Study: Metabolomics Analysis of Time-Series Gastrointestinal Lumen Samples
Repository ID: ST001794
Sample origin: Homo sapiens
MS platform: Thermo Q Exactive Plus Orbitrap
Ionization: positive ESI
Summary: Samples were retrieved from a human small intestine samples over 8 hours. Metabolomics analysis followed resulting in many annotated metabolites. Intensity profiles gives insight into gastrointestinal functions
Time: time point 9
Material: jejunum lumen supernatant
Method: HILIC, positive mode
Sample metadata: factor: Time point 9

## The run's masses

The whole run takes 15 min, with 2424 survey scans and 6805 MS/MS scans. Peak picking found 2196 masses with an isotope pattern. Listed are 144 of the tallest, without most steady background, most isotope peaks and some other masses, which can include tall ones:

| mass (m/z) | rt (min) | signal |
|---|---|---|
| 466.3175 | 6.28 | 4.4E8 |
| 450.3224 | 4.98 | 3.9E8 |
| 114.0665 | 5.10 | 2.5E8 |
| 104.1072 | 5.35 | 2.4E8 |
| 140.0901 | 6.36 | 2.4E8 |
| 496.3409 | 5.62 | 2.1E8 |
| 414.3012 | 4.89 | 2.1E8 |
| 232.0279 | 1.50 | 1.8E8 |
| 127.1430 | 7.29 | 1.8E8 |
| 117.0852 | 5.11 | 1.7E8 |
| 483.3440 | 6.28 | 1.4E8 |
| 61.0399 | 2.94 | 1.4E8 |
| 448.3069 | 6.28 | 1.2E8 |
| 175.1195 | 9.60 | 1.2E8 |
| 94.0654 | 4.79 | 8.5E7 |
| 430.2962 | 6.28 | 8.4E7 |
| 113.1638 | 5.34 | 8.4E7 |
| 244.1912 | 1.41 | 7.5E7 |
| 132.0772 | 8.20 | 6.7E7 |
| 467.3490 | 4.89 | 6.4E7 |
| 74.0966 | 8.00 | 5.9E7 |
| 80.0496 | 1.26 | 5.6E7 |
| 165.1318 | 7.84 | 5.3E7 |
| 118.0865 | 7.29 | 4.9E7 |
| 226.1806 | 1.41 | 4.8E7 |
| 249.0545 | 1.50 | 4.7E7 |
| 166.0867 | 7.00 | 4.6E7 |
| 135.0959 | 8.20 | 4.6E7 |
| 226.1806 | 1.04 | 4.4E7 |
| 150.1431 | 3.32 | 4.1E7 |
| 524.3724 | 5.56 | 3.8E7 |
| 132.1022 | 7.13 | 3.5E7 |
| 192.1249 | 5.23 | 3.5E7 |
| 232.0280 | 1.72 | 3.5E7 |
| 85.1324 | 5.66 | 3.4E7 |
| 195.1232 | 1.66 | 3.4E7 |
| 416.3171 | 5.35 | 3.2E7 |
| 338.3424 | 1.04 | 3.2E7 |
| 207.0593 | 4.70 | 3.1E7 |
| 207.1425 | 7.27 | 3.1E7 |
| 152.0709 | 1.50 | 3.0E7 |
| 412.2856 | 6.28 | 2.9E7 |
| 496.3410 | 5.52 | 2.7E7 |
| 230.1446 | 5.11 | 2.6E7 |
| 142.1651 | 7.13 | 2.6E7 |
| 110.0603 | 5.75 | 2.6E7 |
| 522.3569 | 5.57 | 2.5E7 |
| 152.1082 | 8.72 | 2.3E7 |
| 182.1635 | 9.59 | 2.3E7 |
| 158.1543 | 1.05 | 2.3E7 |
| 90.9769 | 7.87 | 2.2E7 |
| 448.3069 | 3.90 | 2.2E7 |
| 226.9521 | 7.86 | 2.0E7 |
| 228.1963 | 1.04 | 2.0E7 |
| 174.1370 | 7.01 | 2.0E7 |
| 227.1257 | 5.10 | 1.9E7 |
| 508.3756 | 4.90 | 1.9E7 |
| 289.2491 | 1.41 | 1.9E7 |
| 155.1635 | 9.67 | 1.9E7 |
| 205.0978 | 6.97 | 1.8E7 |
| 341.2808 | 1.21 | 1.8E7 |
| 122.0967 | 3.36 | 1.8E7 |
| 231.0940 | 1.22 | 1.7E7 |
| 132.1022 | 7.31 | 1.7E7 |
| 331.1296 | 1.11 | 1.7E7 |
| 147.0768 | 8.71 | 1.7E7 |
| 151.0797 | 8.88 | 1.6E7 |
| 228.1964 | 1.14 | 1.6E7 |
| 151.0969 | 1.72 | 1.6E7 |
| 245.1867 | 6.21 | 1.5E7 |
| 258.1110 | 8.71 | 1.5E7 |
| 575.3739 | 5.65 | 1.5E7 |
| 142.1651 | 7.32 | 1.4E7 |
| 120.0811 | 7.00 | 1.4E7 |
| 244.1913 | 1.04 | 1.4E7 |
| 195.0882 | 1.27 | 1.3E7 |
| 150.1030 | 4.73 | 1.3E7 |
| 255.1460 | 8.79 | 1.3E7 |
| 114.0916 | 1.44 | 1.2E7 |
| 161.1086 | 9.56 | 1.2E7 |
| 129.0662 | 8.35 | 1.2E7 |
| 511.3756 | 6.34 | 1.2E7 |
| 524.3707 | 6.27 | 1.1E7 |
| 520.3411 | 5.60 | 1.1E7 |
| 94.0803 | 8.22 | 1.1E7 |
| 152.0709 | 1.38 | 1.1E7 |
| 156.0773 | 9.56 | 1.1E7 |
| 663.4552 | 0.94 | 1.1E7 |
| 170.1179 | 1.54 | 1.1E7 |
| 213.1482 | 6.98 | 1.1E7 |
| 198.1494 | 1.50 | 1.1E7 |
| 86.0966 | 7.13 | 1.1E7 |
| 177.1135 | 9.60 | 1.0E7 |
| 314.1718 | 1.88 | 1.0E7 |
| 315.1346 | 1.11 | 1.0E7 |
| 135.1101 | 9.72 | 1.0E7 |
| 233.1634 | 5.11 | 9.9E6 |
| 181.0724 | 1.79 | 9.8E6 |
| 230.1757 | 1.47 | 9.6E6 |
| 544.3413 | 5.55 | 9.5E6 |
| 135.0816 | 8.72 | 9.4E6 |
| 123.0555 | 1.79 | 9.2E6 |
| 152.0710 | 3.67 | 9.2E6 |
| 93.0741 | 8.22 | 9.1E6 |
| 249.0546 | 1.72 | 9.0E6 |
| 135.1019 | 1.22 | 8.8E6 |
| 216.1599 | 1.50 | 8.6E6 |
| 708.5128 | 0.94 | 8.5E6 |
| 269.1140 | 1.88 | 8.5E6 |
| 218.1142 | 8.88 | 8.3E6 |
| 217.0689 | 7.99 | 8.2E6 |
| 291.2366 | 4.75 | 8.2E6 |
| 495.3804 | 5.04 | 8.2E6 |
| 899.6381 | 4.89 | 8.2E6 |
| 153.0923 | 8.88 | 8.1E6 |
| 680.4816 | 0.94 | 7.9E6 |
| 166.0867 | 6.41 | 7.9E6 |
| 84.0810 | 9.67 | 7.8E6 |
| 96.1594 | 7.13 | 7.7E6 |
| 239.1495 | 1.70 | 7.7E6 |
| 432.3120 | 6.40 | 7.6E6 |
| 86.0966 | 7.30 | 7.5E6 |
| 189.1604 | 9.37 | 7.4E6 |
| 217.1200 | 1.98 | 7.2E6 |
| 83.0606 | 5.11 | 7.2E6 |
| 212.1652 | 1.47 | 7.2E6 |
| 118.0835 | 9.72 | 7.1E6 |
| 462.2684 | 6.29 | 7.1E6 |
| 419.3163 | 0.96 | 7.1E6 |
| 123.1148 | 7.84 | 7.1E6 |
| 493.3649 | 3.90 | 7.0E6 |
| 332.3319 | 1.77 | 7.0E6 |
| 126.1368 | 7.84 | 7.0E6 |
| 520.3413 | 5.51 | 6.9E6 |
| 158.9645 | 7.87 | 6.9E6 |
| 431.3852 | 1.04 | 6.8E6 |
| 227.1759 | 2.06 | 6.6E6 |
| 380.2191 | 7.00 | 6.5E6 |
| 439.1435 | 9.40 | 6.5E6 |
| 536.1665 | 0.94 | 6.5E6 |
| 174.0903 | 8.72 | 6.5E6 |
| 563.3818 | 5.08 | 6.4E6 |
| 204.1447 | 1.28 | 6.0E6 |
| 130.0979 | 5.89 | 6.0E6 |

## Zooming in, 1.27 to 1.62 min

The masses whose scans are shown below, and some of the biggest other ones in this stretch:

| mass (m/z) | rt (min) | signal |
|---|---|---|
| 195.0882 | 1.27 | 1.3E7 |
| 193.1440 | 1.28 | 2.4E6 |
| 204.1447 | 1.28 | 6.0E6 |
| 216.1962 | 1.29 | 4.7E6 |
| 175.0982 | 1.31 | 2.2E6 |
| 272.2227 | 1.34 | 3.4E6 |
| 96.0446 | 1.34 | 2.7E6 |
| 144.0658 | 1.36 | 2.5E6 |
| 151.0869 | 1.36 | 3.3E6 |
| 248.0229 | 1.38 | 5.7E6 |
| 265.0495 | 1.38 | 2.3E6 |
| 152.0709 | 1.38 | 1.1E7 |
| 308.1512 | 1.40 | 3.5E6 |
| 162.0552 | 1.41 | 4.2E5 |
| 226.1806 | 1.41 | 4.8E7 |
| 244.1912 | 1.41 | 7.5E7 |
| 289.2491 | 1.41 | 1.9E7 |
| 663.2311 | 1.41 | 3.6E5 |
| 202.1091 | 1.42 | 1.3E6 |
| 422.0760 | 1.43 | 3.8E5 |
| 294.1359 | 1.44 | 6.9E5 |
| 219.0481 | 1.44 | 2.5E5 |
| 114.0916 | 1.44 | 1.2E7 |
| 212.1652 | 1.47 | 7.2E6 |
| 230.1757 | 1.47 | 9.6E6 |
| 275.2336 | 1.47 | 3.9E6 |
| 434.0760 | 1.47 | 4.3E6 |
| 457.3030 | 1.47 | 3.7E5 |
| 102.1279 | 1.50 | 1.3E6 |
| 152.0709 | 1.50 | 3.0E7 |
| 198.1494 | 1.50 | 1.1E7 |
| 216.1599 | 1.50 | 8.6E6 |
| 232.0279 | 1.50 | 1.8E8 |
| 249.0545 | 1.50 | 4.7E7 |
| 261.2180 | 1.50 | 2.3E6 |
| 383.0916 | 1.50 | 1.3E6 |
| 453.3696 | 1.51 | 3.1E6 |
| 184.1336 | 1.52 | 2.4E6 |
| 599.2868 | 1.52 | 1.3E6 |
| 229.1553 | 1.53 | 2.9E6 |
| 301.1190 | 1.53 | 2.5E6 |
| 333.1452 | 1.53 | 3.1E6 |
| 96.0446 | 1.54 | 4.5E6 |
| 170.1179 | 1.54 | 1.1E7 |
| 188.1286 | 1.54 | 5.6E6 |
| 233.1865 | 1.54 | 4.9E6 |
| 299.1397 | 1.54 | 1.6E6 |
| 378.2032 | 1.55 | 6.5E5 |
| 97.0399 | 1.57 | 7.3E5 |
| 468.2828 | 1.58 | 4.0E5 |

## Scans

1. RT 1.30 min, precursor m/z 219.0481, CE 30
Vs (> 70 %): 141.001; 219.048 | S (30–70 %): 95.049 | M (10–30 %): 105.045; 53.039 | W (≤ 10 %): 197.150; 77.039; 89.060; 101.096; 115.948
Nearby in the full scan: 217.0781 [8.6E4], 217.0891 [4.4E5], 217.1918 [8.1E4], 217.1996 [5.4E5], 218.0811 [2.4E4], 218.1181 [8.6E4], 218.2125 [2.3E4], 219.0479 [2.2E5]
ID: Likely formula C12H10O2S ([M+H]+, ion C12H11O2S+). Likely class: Benzene and substituted derivatives.
Annotated peaks: 53.039 C4H5+; 95.049 C6H7O+; 141.001 C6H5O2S+; 219.048 precursor
Chance of each structure for C12H10O2S [M+H]+: Diphenylsulfone, O=S(=O)(c1ccccc1)c1ccccc1 (0.45); not listed (0.55)

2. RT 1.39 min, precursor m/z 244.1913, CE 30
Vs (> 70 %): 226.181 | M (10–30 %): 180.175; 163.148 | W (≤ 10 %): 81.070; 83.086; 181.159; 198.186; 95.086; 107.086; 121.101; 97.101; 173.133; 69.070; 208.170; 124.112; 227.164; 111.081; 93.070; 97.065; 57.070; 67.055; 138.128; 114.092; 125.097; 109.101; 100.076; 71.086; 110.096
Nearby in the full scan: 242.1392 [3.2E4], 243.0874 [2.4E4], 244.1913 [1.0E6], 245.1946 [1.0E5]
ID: Likely formula C13H25NO3 ([M+H]+, ion C13H26NO3+). Likely class: Fatty Acyls.
Annotated peaks: 81.070 C6H9+; 83.086 C6H11+; 95.086 C7H11+; 97.101 C7H13+; 107.086 C8H11+; 121.101 C9H13+; 163.148 C12H19+; 180.175 C12H22N+; 181.159 C12H21O+; 198.186 C12H24NO+; 226.181 C13H24NO2+
Chance of each structure for C13H25NO3 [M+H]+: 13-amino-13-oxotridecanoic acid, NC(=O)CCCCCCCCCCCC(=O)O (in silico) (0.21); not listed (0.79)

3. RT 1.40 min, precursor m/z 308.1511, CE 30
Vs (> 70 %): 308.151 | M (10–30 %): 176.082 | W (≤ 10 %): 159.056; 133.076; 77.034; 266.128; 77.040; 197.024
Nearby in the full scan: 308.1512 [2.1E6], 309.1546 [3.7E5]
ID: Small ions: 133.076 C8H9N2+. Formula candidates: C17H18N5O+ 0.27.

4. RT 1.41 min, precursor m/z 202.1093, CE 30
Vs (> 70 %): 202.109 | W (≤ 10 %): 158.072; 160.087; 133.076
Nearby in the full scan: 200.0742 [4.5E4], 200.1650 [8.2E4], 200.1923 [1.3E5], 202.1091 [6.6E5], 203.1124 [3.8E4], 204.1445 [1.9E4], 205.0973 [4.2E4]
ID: Likely formula C10H11N5 ([M+H]+, ion C10H12N5+).
Annotated peaks: 133.076 C8H9N2+; 158.072 C9H8N3+; 160.087 C9H10N3+; 202.109 precursor
Chance of each structure for C10H11N5 [M+H]+: 2-N-(3-methylphenyl)-1,3,5-triazine-2,4-diamine, Cc1cccc(Nc2ncnc(N)n2)c1 (0.24); 2-N-(4-methylphenyl)-1,3,5-triazine-2,4-diamine, Cc1ccc(Nc2ncnc(N)n2)cc1 (0.12); 5-(5-amino-2-methyl-3-pyridinyl)pyrimidin-2-amine, Cc1ncc(N)cc1-c1cnc(N)nc1 (0.06); not listed (0.58)

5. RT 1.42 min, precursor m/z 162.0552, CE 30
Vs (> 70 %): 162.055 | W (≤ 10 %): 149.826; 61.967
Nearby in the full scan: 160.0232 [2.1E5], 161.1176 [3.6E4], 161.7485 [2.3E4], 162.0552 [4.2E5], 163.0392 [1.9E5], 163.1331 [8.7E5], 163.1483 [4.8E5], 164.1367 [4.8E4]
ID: The ion is C9H8NO2+. Possibly formed in the source.

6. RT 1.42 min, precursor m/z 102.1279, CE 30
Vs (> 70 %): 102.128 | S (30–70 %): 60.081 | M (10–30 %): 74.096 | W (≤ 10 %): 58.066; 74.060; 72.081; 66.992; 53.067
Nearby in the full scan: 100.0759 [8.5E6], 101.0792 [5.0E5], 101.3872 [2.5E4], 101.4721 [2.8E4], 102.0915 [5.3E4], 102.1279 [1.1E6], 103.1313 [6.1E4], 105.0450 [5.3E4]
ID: The ion is C6H16N+. Likely class: Organonitrogen compounds.
Annotated peaks: 58.066 C3H8N+; 60.081 C3H10N+; 74.096 C4H12N+; 102.128 precursor

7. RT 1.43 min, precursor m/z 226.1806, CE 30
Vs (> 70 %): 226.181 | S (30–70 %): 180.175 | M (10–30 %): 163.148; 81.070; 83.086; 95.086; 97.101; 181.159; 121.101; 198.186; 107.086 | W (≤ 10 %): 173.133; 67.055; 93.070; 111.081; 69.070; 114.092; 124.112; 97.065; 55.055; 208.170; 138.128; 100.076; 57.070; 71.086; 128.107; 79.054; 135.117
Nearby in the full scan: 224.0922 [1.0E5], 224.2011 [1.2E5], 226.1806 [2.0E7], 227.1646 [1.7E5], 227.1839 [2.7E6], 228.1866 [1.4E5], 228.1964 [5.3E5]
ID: Elutes with scan 2, and the two masses fit one molecule, C13H25NO3, as [M+H]+ there and [M+H-H2O]+ here. The ion is then C13H24NO2+.
Annotated peaks: 55.055 C4H7+; 57.070 C4H9+; 67.055 C5H7+; 69.070 C5H9+; 71.086 C5H11+; 79.054 C6H7+; 81.070 C6H9+; 83.086 C6H11+; 93.070 C7H9+; 95.086 C7H11+; 97.065 C6H9O+; 97.101 C7H13+; 100.076 C5H10NO+; 107.086 C8H11+; 111.081 C7H11O+; 114.092 C6H12NO+; 121.101 C9H13+; 124.112 C8H14N+; 128.107 C7H14NO+; 135.117 C10H15+; 138.128 C9H16N+; 163.148 C12H19+; 173.133 C13H17+; 180.175 C12H22N+; 181.159 C12H21O+; 198.186 C12H24NO+; 208.170 C13H22NO+; 226.181 precursor

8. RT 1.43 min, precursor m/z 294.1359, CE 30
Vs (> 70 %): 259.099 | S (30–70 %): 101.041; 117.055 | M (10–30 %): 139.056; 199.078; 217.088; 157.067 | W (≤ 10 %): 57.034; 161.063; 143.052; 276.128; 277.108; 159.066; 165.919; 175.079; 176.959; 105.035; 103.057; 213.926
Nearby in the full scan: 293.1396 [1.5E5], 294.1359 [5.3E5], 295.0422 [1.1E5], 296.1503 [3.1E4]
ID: Neutral losses: H2O + NH3 to 259.099. Small ions: 117.055 C5H9O3+, 57.034 C3H5O+.

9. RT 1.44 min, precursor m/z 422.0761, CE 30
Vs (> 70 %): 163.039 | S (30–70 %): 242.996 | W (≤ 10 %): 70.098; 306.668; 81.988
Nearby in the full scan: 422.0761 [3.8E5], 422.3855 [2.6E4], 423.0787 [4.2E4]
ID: Likely formula C15H16O11S ([M+NH4]+, ion C15H20NO11S+). A better scan would help confirm this.
Annotated peaks: 163.039 C9H7O3+; 242.996 C9H7O6S+

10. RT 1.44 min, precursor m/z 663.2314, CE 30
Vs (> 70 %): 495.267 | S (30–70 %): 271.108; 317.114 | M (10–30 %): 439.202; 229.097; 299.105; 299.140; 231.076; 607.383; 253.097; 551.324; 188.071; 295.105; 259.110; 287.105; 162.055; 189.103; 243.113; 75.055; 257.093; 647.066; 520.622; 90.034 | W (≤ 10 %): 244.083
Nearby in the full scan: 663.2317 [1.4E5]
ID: Small ions: 90.034 C6H4N+, 75.055 C2H7N2O+.

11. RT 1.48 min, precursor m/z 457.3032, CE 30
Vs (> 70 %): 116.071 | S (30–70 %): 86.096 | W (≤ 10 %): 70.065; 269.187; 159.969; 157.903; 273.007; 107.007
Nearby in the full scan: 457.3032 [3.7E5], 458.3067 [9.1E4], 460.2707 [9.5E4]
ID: The ion is C22H41N4O6+. A better scan would help confirm this.
Annotated peaks: 70.065 C4H8N+; 86.096 C5H12N+; 116.071 C5H10NO2+; 269.187 C14H25N2O3+
Chance of each structure for C11H20N2O3 [2M+H]+: H-Ile-Pro-OH, CCC(C)C(N)C(=O)N1CCCC1C(=O)O (0.25); Leucylproline, CC(C)CC(N)C(=O)N1CCCC1C(=O)O (0.11); not listed (0.64)

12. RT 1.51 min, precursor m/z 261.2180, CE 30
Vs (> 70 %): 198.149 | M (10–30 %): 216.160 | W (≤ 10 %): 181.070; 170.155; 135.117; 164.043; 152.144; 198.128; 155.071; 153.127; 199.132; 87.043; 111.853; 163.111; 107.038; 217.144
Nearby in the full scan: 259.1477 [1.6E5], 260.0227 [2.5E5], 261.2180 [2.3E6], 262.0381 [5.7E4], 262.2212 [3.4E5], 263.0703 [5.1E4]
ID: Likely formula C13H25NO3 ([M+NH4]+, ion C13H29N2O3+).
Annotated peaks: 135.117 C10H15+; 170.155 C10H20NO+; 198.149 C11H20NO2+; 216.160 C11H22NO3+
Chance of each structure for C13H25NO3 [M+NH4]+: CN(C)C(=O)CCCCCCCCCC(=O)O (in silico) (0.17); 11-(ethylamino)-11-oxoundecanoic acid, CCNC(=O)CCCCCCCCCC(=O)O (0.05); not listed (0.78)

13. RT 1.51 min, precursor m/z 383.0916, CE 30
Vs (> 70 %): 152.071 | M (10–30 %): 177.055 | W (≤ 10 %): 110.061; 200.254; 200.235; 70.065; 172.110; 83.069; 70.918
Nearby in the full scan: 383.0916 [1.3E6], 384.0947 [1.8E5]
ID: Formula candidates: C16H19N2O7S+ 0.85. If right, neutral C16H18N2O7S, [M+H]+. Assuming C16H19N2O7S+: peaks explained: 177.055 C10H9O3+, 152.071 C8H10NO2+, 110.061 C6H8NO+.

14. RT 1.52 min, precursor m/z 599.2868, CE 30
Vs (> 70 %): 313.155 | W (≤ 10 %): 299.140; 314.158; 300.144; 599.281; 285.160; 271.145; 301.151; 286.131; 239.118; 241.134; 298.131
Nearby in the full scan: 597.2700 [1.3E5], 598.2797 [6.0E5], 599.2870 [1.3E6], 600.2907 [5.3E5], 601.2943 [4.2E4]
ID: Likely formula C34H38N4O6 ([M+H]+, ion C34H39N4O6+). Likely class: Tetrapyrroles and derivatives.
Annotated peaks: 299.140 C17H19N2O3+; 313.155 C18H21N2O3+; 599.281 precursor
Chance of each structure for C34H38N4O6 [M+H]+: C=CC1=C(C)C(=Cc2[nH]c(Cc3[nH]c(C=C4NC(=O)C(C)=C4C=C)c(C)c3CCC(=O)O)c(CCC(=O)OC)c2C)NC1=O (0.21); C=CC1=C(C)C(=Cc2[nH]c(Cc3[nH]c(C=C4NC(=O)C(C)=C4C=C)c(C)c3CCC(=O)OC)c(CCC(=O)O)c2C)NC1=O (0.07); C=CC1=C(C)C(=O)NC1=Cc1[nH]c(Cc2[nH]c(C=C3NC(=O)C(C)=C3C=C)c(C)c2CCC(=O)OC)c(CCC(=O)O)c1C (0.07); COc1cc(-c2ccc(N(C)CCN(C)c3ccc(-c4cc(OC)c(C(C)=O)c(OC)c4)nc3)cn2)cc(OC)c1C(C)=O (0.06); C=CC1=C(C)C(=Cc2[nH]c(Cc3[nH]c(C=C4NC(=O)C(C=C)=C4C)c(C)c3CCC(=O)OC)c(CCC(=O)O)c2C)NC1=O (0.04); not listed (0.55)

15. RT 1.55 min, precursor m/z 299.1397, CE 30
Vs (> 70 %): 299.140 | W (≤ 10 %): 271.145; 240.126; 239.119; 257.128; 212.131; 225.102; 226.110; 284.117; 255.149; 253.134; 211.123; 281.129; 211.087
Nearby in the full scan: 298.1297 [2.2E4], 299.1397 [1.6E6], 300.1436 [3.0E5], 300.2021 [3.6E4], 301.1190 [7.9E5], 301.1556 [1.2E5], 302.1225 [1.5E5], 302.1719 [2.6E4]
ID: The ion is C17H19N2O3+. A better scan would help confirm this.
Annotated peaks: 211.087 C13H11N2O+; 211.123 C14H15N2+; 212.131 C14H16N2+•; 225.102 C14H13N2O+; 226.110 C14H14N2O+•; 239.119 C15H15N2O+; 240.126 C15H16N2O+•; 253.134 C16H17N2O+; 255.149 C16H19N2O+; 257.128 C15H17N2O2+; 271.145 C16H19N2O2+; 281.129 C17H17N2O2+; 299.140 precursor

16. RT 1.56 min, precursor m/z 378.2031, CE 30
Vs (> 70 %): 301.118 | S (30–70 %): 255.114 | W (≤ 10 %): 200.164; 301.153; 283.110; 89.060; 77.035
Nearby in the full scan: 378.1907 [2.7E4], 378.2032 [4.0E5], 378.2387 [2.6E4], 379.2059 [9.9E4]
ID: Best ion formula, uncertain: C19H28N3O5+.
Annotated peaks: 200.164 C11H22NO2+; 301.118 C16H17N2O4+

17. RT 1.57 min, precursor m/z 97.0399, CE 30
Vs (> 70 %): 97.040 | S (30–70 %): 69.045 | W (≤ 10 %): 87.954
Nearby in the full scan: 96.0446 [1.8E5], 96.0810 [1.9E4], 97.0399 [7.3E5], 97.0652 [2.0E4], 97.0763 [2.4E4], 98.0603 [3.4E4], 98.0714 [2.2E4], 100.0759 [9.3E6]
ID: Likely formula C4H4N2O ([M+H]+, ion C4H5N2O+). A better scan would help confirm this.
Annotated peaks: 69.045 C3H5N2+; 97.040 precursor
Chance of each structure for C4H4N2O [M+H]+: Pyrimidone, Oc1ncccn1 (0.14); 2-Hydroxypyrazine, O=c1cncc[nH]1 (0.03); not listed (0.83)

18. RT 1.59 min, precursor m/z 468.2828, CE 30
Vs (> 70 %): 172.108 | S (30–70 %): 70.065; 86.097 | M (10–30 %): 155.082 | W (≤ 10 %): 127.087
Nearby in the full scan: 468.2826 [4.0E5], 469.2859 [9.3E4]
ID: Best ion formula, uncertain: C22H38N5O6+.
Annotated peaks: 70.065 C4H8N+; 86.097 C5H12N+; 155.082 C7H11N2O2+; 172.108 C7H14N3O2+

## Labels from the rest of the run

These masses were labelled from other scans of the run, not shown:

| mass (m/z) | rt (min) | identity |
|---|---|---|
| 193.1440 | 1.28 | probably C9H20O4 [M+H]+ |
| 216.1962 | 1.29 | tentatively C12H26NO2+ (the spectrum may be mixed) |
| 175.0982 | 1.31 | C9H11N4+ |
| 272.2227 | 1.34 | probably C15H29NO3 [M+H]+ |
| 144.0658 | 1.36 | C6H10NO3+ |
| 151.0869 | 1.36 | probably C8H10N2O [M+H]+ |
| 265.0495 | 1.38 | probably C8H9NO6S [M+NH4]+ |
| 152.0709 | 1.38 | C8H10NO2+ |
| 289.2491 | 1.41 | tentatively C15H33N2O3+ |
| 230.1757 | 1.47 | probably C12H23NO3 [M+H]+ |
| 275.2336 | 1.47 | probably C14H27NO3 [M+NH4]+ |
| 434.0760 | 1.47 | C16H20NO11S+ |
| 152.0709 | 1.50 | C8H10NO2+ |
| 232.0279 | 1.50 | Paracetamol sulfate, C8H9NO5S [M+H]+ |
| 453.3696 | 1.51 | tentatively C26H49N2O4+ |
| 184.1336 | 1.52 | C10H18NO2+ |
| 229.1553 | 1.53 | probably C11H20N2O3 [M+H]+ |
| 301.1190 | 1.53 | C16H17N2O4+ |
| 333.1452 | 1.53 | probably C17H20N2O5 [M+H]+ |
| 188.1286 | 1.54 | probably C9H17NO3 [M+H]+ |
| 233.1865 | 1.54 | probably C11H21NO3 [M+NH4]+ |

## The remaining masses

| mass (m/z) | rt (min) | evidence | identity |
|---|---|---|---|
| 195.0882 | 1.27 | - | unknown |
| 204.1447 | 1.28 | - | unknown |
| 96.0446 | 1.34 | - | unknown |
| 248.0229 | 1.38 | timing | probably [M+H]+ of the molecule that gives 265.0495 (C8H9NO6S) |
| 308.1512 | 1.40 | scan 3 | unknown |
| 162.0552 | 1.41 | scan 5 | probably C9H8NO2+ |
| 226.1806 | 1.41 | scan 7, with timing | probably [M+H-H2O]+ of the molecule that gives 244.1912 (C13H25NO3) |
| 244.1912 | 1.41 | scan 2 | probably C13H25NO3 [M+H]+ |
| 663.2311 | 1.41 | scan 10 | unknown |
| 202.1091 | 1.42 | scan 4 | probably C10H11N5 [M+H]+ |
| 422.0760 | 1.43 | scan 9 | probably C15H16O11S [M+NH4]+ |
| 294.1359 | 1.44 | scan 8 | unknown |
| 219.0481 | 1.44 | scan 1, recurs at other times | probably C12H10O2S [M+H]+ (perhaps background, or a peak's tail) |
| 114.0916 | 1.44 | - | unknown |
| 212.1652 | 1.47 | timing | probably [M+H-H2O]+ of the molecule that gives 230.1757 (C12H23NO3) |
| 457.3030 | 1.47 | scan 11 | probably C22H41N4O6+ |
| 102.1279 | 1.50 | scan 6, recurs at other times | C6H16N+ (perhaps background, or a peak's tail) |
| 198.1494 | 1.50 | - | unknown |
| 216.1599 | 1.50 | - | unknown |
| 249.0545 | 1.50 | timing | probably [M+NH4]+ of the molecule that gives 232.0279 (Paracetamol sulfate) |
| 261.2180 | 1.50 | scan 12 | probably C13H25NO3 [M+NH4]+ |
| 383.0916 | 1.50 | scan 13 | unknown |
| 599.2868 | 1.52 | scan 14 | probably C34H38N4O6 [M+H]+ |
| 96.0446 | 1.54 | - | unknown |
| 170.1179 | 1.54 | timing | probably [M+H-H2O]+ of the molecule that gives 188.1286 (C9H17NO3) |
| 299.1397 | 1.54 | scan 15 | probably C17H19N2O3+ |
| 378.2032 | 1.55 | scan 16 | tentatively C19H28N3O5+ |
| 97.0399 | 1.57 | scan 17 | probably C4H4N2O [M+H]+ |
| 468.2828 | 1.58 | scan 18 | tentatively C22H38N5O6+ |

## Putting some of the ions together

- At 1.38 min, 2 masses probably come from one molecule, C8H9NO6S: 265.0495 [M+NH4]+ and 248.0229 [M+H]+.
- At 1.41 min, 2 masses probably come from one molecule, C13H25NO3: 244.1912 [M+H]+ and 226.1806 [M+H-H2O]+.
- At 1.47 min, 2 masses probably come from one molecule, C12H23NO3: 230.1757 [M+H]+ and 212.1652 [M+H-H2O]+.
- At 1.50 min, 2 masses probably come from one molecule, Paracetamol sulfate (C8H9NO5S): 232.0279 [M+H]+ and 249.0545 [M+NH4]+.
- At 1.54 min, 2 masses probably come from one molecule, C9H17NO3: 188.1286 [M+H]+ and 170.1179 [M+H-H2O]+.